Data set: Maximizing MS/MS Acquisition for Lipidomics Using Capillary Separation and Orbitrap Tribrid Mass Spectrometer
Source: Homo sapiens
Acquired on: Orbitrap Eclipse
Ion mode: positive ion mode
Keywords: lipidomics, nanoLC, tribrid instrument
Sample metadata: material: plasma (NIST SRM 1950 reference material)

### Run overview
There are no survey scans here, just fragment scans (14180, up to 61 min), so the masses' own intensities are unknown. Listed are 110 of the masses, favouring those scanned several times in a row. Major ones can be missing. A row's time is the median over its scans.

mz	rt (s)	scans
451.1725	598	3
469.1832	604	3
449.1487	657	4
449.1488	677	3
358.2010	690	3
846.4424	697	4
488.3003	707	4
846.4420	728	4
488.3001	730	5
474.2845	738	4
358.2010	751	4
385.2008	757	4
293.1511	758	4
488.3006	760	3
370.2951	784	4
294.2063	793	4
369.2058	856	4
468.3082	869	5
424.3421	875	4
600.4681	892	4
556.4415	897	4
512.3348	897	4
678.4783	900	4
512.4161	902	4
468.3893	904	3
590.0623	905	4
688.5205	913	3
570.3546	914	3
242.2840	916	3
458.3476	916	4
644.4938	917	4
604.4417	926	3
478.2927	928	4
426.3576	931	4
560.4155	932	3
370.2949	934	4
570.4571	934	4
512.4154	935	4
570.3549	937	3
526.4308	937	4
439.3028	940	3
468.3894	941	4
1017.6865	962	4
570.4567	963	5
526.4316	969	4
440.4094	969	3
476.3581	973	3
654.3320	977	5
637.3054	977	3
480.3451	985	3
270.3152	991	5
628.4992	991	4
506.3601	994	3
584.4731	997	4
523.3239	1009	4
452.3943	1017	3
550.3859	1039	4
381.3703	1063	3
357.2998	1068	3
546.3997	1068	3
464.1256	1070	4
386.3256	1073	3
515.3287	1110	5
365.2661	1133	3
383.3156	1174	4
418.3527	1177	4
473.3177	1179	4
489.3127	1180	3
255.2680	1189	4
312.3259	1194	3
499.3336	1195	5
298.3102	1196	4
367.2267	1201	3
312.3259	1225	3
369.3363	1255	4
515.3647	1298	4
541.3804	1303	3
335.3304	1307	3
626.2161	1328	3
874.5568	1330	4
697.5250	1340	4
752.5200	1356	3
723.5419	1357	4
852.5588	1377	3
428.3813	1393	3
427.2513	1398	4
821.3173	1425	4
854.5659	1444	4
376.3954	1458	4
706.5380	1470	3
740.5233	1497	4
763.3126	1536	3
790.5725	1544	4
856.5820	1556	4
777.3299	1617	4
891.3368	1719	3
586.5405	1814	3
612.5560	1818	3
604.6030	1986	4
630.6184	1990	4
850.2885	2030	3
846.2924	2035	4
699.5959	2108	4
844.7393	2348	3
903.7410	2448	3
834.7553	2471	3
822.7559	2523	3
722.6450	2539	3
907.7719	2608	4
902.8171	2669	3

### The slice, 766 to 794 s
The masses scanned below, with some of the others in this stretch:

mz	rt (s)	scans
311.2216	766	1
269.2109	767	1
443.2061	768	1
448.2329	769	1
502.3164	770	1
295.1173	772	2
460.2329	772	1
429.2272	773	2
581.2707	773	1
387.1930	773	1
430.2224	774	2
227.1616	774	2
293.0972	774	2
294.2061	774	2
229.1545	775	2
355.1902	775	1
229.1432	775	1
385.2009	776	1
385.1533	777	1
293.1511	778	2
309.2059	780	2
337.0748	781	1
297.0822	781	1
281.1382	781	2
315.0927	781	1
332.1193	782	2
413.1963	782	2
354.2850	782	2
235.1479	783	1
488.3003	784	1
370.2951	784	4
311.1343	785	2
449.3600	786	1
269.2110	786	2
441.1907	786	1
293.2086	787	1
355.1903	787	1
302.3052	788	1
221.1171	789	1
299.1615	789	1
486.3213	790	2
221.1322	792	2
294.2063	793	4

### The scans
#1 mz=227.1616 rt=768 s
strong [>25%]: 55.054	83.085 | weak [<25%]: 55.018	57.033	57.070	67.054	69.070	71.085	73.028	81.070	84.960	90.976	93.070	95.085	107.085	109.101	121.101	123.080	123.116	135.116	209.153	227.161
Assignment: Ranked ion formulas (unconfirmed): C11H24NaO3+ 0.21. Low-mass fragments fit 57.070 C4H9+.

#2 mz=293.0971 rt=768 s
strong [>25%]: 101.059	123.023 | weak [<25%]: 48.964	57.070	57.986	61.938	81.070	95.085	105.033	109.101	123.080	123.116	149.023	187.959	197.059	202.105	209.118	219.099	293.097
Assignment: Likely formula C19H13FO2 ([M+H]+, ion C19H14FO2+). Confidence 0.96.
Peak assignments:
  293.097 = C19H14FO2+ (precursor)
  197.059 = C13H9O2+ (C6H5F lost)
Chance of each structure for C19H13FO2 [M+H]+:
  (2-fluorophenyl)-(4-phenoxyphenyl)methanone, O=C(c1ccc(Oc2ccccc2)cc1)c1ccccc1F (13%)
  (4-fluorophenyl)-(4-phenoxyphenyl)methanone, O=C(c1ccc(F)cc1)c1ccc(Oc2ccccc2)cc1 (5%)
  not listed (82%)

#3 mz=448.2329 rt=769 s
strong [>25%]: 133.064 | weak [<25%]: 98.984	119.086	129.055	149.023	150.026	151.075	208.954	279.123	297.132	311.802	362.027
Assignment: Likely formula C24H30O7 ([M+NH4]+, ion C24H34NO7+). Confidence 0.94.
Peak assignments:
  297.132 = C15H21O6+
  151.075 = C9H11O2+
  149.023 = C8H5O3+
  133.064 = C9H9O+
  129.055 = C6H9O3+
  119.086 = C9H11+

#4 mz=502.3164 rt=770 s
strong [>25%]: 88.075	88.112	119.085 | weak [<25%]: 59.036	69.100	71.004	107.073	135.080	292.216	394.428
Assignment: Ranked ion formulas (unconfirmed): C29H44NO6+ 0.89. If C29H44NO6+: fragment formulas: 135.080 C9H11O+, 119.085 C9H11+.

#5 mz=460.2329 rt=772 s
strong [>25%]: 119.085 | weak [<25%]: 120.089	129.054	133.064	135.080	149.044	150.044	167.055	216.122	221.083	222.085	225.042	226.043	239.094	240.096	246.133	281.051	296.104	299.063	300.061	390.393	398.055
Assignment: Ion formula probably C25H34NO7+. Confidence 0.77.
Peak assignments:
  246.133 = C11H20NO5+
  216.122 = C10H18NO4+
  167.055 = C5H11O6+
  149.044 = C5H9O5+
  135.080 = C9H11O+
  119.085 = C9H11+

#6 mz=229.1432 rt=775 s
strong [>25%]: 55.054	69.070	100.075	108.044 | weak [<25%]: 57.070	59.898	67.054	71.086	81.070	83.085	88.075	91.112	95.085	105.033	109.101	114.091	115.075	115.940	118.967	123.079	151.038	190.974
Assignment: Ion formula probably C12H21O4+. This ion alone may not settle the call. Some main peaks are unassigned, so the spectrum may be mixed.

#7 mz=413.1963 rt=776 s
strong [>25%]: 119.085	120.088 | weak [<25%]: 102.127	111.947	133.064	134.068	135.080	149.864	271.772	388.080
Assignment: Ion formula probably C24H29O6+. This ion alone may not settle the call. Confidence 0.86.
Peak assignments:
  133.064 = C9H9O+
  119.085 = C9H11+

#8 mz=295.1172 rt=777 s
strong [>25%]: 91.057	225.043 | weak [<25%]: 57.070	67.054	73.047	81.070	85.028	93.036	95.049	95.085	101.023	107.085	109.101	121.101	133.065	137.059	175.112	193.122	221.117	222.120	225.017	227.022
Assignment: Likely siloxane background ion. Confidence 0.95.

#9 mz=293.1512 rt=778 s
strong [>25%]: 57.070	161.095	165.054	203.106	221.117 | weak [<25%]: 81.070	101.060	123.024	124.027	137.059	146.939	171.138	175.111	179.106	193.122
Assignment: Ranked ion formulas (unconfirmed): C13H26O5P+ 0.25. Low-mass fragments fit 101.060 C5H9O2+, 57.070 C4H9+.

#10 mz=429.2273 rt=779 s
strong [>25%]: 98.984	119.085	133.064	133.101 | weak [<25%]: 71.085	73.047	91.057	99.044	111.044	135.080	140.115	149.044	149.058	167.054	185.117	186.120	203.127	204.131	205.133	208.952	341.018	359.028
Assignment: Low-mass fragments fit 149.044 C5H9O5+, 133.101 C10H13+, 119.085 C9H11+.

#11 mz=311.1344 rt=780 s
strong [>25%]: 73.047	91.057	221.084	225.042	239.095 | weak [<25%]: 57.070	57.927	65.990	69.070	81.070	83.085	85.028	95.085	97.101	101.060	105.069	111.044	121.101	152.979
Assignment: Likely siloxane background ion. Confidence 0.95.

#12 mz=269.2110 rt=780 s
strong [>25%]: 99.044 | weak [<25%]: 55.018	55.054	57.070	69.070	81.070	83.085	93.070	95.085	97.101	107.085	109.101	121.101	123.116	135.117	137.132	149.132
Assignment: Ion formula C16H29O3+; adduct and structure open. Confidence 0.99.
Peak assignments:
  123.116 = C9H15+
  109.101 = C8H13+
  99.044 = C5H7O2+
  95.085 = C7H11+
  83.085 = C6H11+
  81.070 = C6H9+
  69.070 = C5H9+
  57.070 = C4H9+
  55.054 = C4H7+
  55.018 = C3H3O+

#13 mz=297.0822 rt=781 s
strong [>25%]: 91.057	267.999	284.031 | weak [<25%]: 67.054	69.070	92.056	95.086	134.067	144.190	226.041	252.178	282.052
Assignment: Low-mass fragments fit 95.086 C7H11+, 69.070 C5H9+, 67.054 C5H7+.

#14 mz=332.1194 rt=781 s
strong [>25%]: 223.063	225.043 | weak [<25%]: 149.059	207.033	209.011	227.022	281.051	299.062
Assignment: Likely siloxane background ion. Confidence 0.95.

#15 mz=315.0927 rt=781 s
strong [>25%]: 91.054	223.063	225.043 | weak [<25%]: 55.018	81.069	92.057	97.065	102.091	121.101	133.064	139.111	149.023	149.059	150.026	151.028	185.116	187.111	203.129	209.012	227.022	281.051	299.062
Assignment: Likely siloxane background ion. A better scan would help confirm this. Confidence 0.93.

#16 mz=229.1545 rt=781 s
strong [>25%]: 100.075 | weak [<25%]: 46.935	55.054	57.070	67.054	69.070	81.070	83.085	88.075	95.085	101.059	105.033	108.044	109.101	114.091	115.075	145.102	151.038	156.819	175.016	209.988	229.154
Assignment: Ion formula probably C11H21N2O3+. Confidence 0.81.
Peak assignments:
  229.154 = C11H21N2O3+ (precursor)
  115.075 = C6H11O2+
  114.091 = C6H12NO+
  109.101 = C8H13+
  108.044 = C6H6NO+
  105.033 = C7H5O+
  101.059 = C5H9O2+
  100.075 = C5H10NO+
  95.085 = C7H11+
  88.075 = C4H10NO+
  83.085 = C6H11+
  81.070 = C6H9+
  69.070 = C5H9+
  67.054 = C5H7+
  57.070 = C4H9+
  55.054 = C4H7+

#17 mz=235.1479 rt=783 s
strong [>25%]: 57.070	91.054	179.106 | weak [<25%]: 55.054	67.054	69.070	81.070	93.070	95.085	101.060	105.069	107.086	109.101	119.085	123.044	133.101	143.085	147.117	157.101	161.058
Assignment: Ion formula probably C18H19+. Confidence 0.80.
Peak assignments:
  157.101 = C12H13+ (C6H6 lost)
  109.101 = C8H13+
  105.069 = C8H9+
  95.085 = C7H11+
  91.054 = C7H7+
  81.070 = C6H9+
  57.070 = C4H9+

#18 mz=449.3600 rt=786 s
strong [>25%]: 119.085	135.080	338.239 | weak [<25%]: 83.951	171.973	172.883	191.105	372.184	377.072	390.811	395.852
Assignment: Ion formula C26H50NaO4+; adduct and structure open. This ion alone may not settle the call.

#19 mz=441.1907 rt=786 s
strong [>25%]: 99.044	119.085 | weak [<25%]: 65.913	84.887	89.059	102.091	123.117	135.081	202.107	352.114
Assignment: Low-mass fragments fit 119.085 C9H11+, 99.044 C5H7O2+.

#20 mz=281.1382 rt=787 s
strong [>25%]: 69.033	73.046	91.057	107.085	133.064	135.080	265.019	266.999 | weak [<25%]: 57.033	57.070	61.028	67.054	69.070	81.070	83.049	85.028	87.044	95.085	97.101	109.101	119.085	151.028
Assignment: Likely formula C15H20O5 ([M+H]+, ion C15H21O5+). Confidence 0.89.
Peak assignments:
  135.080 = C9H11O+
  133.064 = C9H9O+
  119.085 = C9H11+
  109.101 = C8H13+
  107.085 = C8H11+
  97.101 = C7H13+
  95.085 = C7H11+
  87.044 = C4H7O2+
  85.028 = C4H5O2+
  83.049 = C5H7O+
  81.070 = C6H9+
  69.070 = C5H9+
  69.033 = C4H5O+
  67.054 = C5H7+
  61.028 = C2H5O2+
  57.070 = C4H9+
  57.033 = C3H5O+

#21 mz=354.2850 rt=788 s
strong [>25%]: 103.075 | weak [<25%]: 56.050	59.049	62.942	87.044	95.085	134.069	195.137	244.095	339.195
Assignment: Likely formula C17H36O6 ([M+NH4]+, ion C17H40NO6+). Confidence 0.91.
Peak assignments:
  103.075 = C5H11O2+
  95.085 = C7H11+
  87.044 = C4H7O2+
  59.049 = C3H7O+
Chance of each structure for C17H36O6 [M+NH4]+:
  CCCCOCCOCCOCOCCOCCOCCCC (37%)
  not listed (63%)

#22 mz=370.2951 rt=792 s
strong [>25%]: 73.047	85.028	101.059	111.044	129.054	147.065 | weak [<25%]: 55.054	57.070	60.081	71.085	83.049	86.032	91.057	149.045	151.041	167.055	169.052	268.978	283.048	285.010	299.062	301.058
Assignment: Likely formula C21H36O4 ([M+NH4]+, ion C21H40NO4+). Confidence 0.95. Likely class: Fatty Acyls.
Peak assignments:
  147.065 = C6H11O4+
  129.054 = C6H9O3+
  111.044 = C6H7O2+
  101.059 = C5H9O2+
  85.028 = C4H5O2+
  83.049 = C5H7O+
  71.085 = C5H11+
  57.070 = C4H9+
  55.054 = C4H7+

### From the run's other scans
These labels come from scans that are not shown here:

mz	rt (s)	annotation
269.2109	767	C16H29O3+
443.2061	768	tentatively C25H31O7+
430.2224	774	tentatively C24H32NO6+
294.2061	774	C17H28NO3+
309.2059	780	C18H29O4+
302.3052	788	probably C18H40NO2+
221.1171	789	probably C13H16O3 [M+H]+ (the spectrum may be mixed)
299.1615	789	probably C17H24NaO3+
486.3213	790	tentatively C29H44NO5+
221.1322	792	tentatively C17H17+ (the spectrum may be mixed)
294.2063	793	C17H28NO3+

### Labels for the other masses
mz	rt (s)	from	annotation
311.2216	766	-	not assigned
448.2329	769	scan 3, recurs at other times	probably C24H30O7 [M+NH4]+ (perhaps background, or a peak's tail)
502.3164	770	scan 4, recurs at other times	not assigned (perhaps background, or a peak's tail)
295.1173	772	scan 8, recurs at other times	probably a siloxane background ion (perhaps background, or a peak's tail)
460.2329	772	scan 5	tentatively C25H34NO7+
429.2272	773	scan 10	not assigned
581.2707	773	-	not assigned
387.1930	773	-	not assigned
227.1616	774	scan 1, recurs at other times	not assigned (perhaps background, or a peak's tail)
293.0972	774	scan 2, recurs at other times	probably C19H13FO2 [M+H]+ (perhaps background, or a peak's tail)
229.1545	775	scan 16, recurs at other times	tentatively C11H21N2O3+ (perhaps background, or a peak's tail)
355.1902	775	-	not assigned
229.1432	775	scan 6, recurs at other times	tentatively C12H21O4+ (the spectrum may be mixed) (perhaps background, or a peak's tail)
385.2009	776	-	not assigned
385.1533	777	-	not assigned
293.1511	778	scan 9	not assigned
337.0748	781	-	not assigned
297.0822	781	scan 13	not assigned
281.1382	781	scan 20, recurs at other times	probably C15H20O5 [M+H]+ (perhaps background, or a peak's tail)
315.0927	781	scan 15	probably a siloxane background ion
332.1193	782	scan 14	probably a siloxane background ion
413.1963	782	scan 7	tentatively C24H29O6+
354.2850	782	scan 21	probably C17H36O6 [M+NH4]+
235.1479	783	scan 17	tentatively C18H19+
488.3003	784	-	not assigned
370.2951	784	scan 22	probably C21H36O4 [M+NH4]+
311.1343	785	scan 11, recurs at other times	probably a siloxane background ion (perhaps background, or a peak's tail)
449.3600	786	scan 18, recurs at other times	probably C26H50NaO4+ (perhaps background, or a peak's tail)
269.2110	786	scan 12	C16H29O3+
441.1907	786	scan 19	not assigned
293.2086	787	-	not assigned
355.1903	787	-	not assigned